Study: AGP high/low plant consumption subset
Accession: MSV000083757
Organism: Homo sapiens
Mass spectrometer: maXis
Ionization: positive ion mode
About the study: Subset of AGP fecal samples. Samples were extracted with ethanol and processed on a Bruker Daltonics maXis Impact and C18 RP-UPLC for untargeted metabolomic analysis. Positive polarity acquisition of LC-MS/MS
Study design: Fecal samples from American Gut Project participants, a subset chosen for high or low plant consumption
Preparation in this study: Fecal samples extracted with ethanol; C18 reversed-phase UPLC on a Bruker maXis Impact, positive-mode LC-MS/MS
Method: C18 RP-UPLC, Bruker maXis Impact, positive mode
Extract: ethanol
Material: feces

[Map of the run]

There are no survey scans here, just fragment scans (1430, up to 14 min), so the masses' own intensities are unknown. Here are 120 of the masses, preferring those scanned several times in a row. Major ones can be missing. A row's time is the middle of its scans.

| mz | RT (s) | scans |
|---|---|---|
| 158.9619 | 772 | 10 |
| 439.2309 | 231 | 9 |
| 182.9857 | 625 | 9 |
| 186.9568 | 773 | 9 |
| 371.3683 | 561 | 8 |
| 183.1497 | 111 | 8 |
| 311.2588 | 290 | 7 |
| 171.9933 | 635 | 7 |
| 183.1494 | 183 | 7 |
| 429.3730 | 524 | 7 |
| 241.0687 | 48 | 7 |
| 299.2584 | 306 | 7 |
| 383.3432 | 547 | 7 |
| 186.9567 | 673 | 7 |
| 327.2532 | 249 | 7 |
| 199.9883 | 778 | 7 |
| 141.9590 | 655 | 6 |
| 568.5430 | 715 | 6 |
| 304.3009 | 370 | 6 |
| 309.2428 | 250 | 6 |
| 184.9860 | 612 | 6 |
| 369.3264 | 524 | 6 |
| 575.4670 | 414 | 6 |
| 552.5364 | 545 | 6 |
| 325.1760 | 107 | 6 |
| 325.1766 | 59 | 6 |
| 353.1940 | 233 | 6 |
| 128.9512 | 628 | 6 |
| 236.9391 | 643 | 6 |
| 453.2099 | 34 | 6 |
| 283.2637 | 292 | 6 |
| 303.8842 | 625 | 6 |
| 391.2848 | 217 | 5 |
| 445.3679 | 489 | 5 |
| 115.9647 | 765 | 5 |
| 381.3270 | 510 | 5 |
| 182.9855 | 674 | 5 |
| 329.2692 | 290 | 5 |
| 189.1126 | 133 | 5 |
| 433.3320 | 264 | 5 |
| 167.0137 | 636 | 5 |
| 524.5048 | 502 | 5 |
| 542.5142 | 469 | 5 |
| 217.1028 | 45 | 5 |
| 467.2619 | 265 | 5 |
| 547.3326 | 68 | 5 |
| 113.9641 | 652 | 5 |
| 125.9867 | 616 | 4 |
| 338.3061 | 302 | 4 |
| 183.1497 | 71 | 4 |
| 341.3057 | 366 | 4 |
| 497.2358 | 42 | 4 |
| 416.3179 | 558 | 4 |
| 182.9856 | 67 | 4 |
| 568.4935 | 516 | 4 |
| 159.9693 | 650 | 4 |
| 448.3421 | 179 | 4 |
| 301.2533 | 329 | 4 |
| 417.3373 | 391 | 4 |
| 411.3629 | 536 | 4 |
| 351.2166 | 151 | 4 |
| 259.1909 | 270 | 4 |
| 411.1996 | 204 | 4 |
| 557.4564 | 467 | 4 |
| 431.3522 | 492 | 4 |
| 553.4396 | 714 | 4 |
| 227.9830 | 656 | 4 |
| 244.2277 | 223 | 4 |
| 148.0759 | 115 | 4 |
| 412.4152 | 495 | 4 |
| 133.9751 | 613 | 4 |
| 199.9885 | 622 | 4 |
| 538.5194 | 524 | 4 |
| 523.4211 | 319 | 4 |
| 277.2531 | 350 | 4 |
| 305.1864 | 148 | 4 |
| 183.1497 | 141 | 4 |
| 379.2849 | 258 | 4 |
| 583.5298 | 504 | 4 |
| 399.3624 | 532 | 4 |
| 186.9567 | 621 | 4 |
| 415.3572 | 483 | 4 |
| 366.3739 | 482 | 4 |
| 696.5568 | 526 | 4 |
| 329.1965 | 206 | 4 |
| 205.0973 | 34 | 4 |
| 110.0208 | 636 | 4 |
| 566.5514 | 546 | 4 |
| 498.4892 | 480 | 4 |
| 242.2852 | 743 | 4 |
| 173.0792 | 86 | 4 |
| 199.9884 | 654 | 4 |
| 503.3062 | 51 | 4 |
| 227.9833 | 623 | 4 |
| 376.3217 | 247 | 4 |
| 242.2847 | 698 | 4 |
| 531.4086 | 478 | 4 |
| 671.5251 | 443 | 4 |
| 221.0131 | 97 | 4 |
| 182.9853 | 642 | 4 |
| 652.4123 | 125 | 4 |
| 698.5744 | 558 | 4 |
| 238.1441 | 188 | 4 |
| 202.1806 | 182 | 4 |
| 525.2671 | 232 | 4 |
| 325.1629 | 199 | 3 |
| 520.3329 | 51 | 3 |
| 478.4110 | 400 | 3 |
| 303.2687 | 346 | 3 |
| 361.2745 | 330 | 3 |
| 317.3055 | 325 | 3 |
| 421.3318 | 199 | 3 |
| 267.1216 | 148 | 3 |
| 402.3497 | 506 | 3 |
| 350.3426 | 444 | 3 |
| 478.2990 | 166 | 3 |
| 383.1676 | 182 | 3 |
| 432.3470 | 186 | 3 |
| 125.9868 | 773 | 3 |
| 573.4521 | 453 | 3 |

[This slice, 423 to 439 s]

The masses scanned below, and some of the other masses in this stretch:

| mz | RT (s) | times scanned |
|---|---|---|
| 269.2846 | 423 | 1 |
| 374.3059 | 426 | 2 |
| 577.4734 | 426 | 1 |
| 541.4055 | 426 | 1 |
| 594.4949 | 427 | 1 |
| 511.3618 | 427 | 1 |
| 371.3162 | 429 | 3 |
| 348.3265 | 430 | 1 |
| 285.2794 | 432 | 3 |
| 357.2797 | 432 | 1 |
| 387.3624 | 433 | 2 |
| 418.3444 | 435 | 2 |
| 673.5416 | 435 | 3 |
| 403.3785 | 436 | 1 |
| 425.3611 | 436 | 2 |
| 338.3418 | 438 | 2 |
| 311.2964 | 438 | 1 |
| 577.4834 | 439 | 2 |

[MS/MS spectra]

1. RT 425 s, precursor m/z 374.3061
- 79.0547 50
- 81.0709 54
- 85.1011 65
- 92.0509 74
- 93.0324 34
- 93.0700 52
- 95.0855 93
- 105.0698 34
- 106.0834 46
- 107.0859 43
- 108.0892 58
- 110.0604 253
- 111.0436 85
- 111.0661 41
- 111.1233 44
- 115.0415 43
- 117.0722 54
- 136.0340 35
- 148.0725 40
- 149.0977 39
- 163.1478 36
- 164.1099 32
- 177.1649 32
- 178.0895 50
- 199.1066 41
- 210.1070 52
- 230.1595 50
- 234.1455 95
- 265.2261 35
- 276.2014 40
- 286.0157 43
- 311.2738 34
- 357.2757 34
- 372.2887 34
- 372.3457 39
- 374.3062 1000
Ion formula probably C24H40NO2+.

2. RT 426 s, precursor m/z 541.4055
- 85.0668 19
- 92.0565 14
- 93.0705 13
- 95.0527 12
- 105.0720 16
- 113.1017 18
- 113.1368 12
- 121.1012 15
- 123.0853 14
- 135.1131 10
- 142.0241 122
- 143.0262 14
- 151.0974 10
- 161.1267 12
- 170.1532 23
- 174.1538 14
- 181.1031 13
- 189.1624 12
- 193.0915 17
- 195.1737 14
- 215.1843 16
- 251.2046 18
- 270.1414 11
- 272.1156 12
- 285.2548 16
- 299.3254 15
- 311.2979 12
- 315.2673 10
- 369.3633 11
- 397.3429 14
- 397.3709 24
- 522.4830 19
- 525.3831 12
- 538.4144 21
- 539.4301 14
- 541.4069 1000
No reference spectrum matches. No formula scored well. Small ions: 151.0974 C6H15O4+, 135.1131 C5H15N2O2+, 93.0705 C7H9+.

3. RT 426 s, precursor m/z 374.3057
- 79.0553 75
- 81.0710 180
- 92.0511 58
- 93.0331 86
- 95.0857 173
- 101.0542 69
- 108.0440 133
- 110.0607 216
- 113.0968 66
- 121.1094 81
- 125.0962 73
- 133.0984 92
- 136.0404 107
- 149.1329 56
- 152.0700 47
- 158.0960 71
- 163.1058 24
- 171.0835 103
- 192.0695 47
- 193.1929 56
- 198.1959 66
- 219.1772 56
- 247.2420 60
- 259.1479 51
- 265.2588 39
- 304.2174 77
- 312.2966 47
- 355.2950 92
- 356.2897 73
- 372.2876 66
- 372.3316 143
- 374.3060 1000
Composition C24H40NO2+; not identified further.

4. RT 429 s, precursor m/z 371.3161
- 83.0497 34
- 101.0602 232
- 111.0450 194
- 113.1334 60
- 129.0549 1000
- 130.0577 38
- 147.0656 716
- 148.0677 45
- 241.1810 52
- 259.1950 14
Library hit: Di(2-ethylhexyl) adipate; C22H42O4; [M+H]+; C(CCC(=O)OCC(CC)CCCC)CC(=O)OCC(CC)CCCC.
Peak formulas, by exact mass: m/z 241.1810 C14H25O3+ from *C(=O)CCCCC(=O)OCC(CC)CCCC; m/z 147.0656 C6H11O4+; m/z 129.0549 C6H9O3+; m/z 111.0450 C6H7O2+; m/z 101.0602 C5H9O2+

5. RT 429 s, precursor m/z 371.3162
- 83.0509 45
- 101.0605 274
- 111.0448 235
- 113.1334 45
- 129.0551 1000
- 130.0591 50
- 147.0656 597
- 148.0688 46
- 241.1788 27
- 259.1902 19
Neutral formula C22H42O4 ([M+H]+); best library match Di(2-ethylhexyl) adipate, SMILES CCCCC(CC)COC(=O)CCCCC(=O)OCC(CC)CCCC.
Peak formulas, by exact mass: m/z 147.0656 C6H11O4+; m/z 129.0551 C6H9O3+; m/z 111.0448 C6H7O2+; m/z 101.0605 C5H9O2+

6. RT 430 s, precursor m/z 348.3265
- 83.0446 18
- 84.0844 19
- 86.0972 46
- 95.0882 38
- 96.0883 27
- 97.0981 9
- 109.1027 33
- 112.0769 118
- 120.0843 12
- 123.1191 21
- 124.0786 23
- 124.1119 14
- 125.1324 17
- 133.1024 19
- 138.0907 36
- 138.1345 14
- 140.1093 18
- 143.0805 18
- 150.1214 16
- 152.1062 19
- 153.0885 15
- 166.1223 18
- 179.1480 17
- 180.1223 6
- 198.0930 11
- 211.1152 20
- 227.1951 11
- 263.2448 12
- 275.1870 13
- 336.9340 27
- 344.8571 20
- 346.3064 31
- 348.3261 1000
Composition C23H42NO+; not identified further.

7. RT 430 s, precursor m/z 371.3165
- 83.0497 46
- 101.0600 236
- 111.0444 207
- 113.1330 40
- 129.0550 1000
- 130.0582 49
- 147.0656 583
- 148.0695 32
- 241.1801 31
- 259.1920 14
Level 2: Di(2-ethylhexyl) adipate | C22H42O4 | [M+H]+ | CCCCC(CC)COC(=O)CCCCC(=O)OCC(CC)CCCC.
Peak formulas, by exact mass: m/z 259.1920 C14H27O4+ from *OC(=O)CCCCC(=O)OCC(CC)CCCC; m/z 241.1801 C14H25O3+ from *C(=O)CCCCC(=O)OCC(CC)CCCC; m/z 147.0656 C6H11O4+; m/z 129.0550 C6H9O3+; m/z 111.0444 C6H7O2+; m/z 101.0600 C5H9O2+

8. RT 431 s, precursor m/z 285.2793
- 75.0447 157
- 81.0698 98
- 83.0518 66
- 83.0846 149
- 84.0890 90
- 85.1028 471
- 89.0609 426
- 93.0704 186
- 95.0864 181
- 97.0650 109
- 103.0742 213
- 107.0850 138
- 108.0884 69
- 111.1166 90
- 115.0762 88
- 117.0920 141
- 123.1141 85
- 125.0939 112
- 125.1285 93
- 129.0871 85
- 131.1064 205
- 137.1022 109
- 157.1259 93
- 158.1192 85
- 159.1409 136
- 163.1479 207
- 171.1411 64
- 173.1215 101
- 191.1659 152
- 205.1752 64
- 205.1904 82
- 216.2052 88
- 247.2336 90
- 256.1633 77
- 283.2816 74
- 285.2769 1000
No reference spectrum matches. No formula scored well. Small ions: 117.0920 C6H13O2+, 115.0762 C6H11O2+, 81.0698 C6H9+, 75.0447 C3H7O2+.

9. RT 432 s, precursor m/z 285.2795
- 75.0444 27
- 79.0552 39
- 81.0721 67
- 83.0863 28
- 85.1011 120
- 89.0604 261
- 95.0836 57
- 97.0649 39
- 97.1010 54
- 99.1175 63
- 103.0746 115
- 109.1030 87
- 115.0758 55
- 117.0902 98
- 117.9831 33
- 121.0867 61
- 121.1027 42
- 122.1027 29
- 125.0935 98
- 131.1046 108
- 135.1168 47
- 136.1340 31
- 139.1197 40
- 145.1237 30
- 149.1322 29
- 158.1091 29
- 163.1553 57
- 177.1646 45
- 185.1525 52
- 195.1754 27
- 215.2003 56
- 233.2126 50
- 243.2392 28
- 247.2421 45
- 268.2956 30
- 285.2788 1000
Composition C18H37O2+; not identified further.

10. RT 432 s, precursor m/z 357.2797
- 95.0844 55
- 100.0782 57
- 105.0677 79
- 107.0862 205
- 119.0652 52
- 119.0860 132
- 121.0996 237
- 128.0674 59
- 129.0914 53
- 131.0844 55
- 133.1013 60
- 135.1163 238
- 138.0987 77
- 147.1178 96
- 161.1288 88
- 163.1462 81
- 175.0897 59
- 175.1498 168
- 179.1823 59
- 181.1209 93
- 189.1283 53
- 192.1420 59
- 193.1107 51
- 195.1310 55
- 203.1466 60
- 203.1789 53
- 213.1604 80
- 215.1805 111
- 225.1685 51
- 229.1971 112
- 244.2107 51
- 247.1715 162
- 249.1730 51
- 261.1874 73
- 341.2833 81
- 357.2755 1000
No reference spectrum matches. No formula scored well. Small ions: 147.1178 C11H15+, 133.1013 C10H13+, 129.0914 C7H13O2+, 119.0860 C9H11+, 107.0862 C8H11+.

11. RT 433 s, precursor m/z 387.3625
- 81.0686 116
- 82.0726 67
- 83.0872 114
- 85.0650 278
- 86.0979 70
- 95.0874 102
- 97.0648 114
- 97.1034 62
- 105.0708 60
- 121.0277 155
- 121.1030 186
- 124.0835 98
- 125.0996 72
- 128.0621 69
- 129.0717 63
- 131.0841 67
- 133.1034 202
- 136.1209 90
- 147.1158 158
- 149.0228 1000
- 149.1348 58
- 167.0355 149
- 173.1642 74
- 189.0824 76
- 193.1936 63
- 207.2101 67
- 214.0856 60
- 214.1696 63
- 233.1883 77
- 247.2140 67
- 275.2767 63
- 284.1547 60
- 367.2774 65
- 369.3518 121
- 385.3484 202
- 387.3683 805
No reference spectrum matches. No formula scored well. Small ions: 105.0708 C8H9+, 97.0648 C6H9O+, 85.0650 C5H9O+.

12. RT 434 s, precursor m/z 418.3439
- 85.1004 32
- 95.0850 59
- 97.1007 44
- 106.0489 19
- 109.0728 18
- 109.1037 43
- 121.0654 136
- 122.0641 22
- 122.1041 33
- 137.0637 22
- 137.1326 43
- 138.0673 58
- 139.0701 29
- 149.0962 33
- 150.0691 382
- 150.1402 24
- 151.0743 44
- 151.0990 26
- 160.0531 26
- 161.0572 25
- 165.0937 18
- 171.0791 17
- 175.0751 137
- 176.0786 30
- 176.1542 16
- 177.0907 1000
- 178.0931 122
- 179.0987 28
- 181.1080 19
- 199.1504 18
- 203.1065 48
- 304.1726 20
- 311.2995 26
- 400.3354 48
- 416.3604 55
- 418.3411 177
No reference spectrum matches. No formula scored well. Small ions: 138.0673 C6H8N3O+, 121.0654 C8H9O+.

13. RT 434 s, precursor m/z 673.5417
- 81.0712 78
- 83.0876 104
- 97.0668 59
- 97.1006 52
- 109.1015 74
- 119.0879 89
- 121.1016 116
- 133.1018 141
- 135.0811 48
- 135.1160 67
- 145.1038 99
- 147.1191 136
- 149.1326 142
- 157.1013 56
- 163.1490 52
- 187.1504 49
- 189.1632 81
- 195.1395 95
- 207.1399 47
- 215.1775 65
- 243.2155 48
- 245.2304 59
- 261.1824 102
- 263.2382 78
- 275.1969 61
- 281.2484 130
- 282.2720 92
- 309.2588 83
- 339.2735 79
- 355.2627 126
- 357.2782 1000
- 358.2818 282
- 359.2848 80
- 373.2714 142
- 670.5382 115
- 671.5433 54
Composition C42H73O6+; not identified further. A better scan would help confirm this.

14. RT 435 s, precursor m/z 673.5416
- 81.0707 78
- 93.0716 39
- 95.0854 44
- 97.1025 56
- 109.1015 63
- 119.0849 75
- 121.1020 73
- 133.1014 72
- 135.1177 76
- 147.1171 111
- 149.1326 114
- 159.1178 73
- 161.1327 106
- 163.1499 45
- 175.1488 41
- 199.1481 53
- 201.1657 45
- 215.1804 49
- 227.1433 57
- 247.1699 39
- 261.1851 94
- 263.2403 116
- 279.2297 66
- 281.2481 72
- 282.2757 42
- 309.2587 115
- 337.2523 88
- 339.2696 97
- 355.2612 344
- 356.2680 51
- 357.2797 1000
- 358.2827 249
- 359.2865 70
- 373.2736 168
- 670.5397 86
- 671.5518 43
[M+H]+ of C42H72O6; probably CCCCCCCCC=CCCCCCCCC(=O)OC1CCC2(C)C(C1)CC(O)C1C2CC(O)C2(C)C(C(C)CCC(=O)O)CCC12 or a near isomer.
Peak formulas, by exact mass: m/z 357.2797 C24H37O2+; m/z 339.2696 C24H35O+; m/z 309.2587 C23H33+; m/z 281.2481 C18H33O2+; m/z 261.1851 C17H25O2+; m/z 227.1433 C16H19O+; m/z 215.1804 C16H23+; m/z 199.1481 C15H19+; m/z 175.1488 C13H19+; m/z 161.1327 C12H17+; m/z 159.1178 C12H15+; m/z 149.1326 C11H17+; m/z 147.1171 C11H15+; m/z 135.1177 C10H15+; m/z 133.1014 C10H13+; m/z 121.1020 C9H13+; m/z 109.1015 C8H13+; m/z 97.1025 C7H13+; m/z 95.0854 C7H11+; m/z 81.0707 C6H9+
Possible structures for C42H72O6 [M+H]+ (probability): CCCCCCCCC=CCCCCCCCC(=O)OC1CCC2(C)C(C1)CC(O)C1C2CC(O)C2(C)C(C(C)CCC(=O)O)CCC12, p=0.14; none of these, p=0.86

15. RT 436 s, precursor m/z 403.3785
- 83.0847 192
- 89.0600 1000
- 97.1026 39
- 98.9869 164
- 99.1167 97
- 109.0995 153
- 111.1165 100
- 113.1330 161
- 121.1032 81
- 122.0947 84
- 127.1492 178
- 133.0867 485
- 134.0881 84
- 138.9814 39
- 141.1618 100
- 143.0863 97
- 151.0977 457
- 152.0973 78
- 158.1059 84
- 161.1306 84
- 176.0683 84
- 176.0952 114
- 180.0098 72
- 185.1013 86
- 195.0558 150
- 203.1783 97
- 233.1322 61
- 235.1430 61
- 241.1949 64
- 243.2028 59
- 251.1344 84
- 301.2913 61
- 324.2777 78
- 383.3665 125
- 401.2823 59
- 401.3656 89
Ion C24H51O4+, likely [M+H]+ of C24H50O4; structure open.
Peak formulas, by exact mass: m/z 151.0977 C6H15O4+; m/z 127.1492 C9H19+; m/z 113.1330 C8H17+; m/z 111.1165 C8H15+; m/z 99.1167 C7H15+
Possible structures for C24H50O4 [M+H]+ (probability): 2-[2-(2-octadecoxyethoxy)ethoxy]ethanol, CCCCCCCCCCCCCCCCCCOCCOCCOCCO, p=0.38; 1-[2-[2-(2-octoxyethoxy)ethoxy]ethoxy]decane, CCCCCCCCCCOCCOCCOCCOCCCCCCCC, p=0.06; none of these, p=0.56

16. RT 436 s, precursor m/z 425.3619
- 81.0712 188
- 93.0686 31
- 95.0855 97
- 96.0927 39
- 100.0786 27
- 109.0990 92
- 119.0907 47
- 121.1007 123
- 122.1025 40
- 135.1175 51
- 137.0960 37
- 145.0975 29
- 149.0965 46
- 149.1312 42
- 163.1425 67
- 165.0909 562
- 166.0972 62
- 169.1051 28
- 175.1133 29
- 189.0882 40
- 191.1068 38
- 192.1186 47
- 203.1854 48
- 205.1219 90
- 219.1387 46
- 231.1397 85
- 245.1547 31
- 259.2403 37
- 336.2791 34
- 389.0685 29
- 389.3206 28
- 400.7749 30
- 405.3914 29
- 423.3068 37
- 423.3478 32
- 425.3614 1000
Elutes with scan 15, and the two masses fit one molecule, C24H50O4, as [M+H]+ there and [M+Na]+ here. So this ion is probably C24H50NaO4+.

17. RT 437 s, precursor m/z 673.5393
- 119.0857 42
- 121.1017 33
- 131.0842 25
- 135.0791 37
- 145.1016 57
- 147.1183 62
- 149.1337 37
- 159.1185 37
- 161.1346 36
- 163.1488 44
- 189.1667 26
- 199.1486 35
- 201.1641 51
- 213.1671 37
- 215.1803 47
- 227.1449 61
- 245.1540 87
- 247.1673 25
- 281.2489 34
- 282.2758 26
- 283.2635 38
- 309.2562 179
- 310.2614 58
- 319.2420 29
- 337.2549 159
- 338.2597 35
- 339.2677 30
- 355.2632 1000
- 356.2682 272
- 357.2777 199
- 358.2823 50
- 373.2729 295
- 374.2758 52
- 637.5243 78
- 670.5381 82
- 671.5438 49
Composition C42H73O6+; not identified further. A better scan would help confirm this.

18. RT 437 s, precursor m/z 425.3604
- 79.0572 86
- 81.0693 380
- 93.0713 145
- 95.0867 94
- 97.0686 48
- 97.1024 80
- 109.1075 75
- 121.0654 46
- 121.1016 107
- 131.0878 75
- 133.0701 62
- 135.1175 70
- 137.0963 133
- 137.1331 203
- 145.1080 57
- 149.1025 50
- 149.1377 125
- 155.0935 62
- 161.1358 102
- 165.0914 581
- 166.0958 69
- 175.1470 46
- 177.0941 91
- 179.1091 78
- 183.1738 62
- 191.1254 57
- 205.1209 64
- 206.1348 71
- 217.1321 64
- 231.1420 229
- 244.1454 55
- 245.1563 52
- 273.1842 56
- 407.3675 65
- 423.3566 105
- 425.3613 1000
Comes out with scan 15, and the two masses fit one molecule, C24H50O4, as [M+H]+ there and [M+Na]+ here. From this scan alone: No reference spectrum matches. No formula scored well. Small ions: 155.0935 C6H11N4O+, 137.1331 C10H17+, 137.0963 C9H13O+, 135.1175 C10H15+, 121.1016 C9H13+, 121.0654 C8H9O+.

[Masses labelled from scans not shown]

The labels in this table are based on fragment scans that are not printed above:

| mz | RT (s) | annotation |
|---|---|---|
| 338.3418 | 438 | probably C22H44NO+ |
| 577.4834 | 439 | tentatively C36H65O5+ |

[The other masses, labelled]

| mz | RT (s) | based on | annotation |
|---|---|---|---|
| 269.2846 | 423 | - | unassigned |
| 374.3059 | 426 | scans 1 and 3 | tentatively C24H40NO2+ |
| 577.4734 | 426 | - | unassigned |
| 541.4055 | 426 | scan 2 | unassigned |
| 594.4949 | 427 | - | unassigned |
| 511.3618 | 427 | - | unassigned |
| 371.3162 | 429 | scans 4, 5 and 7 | putatively Di(2-ethylhexyl) adipate, C22H42O4 [M+H]+, usually a lab contaminant |
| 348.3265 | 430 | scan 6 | probably C23H42NO+ |
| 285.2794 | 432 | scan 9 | probably C18H37O2+ |
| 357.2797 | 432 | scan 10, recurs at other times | unassigned (perhaps background, or a peak's tail) |
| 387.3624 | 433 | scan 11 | unassigned |
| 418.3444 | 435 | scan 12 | unassigned |
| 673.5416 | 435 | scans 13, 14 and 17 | likely CCCCCCCCC=CCCCCCCCC(=O)OC1CCC2(C)C(C1)CC(O)C1C2CC(O)C2(C)C(C(C)CCC(=O)O)CCC12 or an isomer, C42H72O6 [M+H]+ |
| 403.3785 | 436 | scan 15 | probably C24H50O4 [M+H]+ |
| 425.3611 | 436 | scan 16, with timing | probably [M+Na]+ of the molecule that gives 403.3785 (C24H50O4) |
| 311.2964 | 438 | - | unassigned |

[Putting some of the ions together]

- At 436 s, 2 masses probably come from one molecule, C24H50O4: 403.3785 [M+H]+ and 425.3611 [M+Na]+.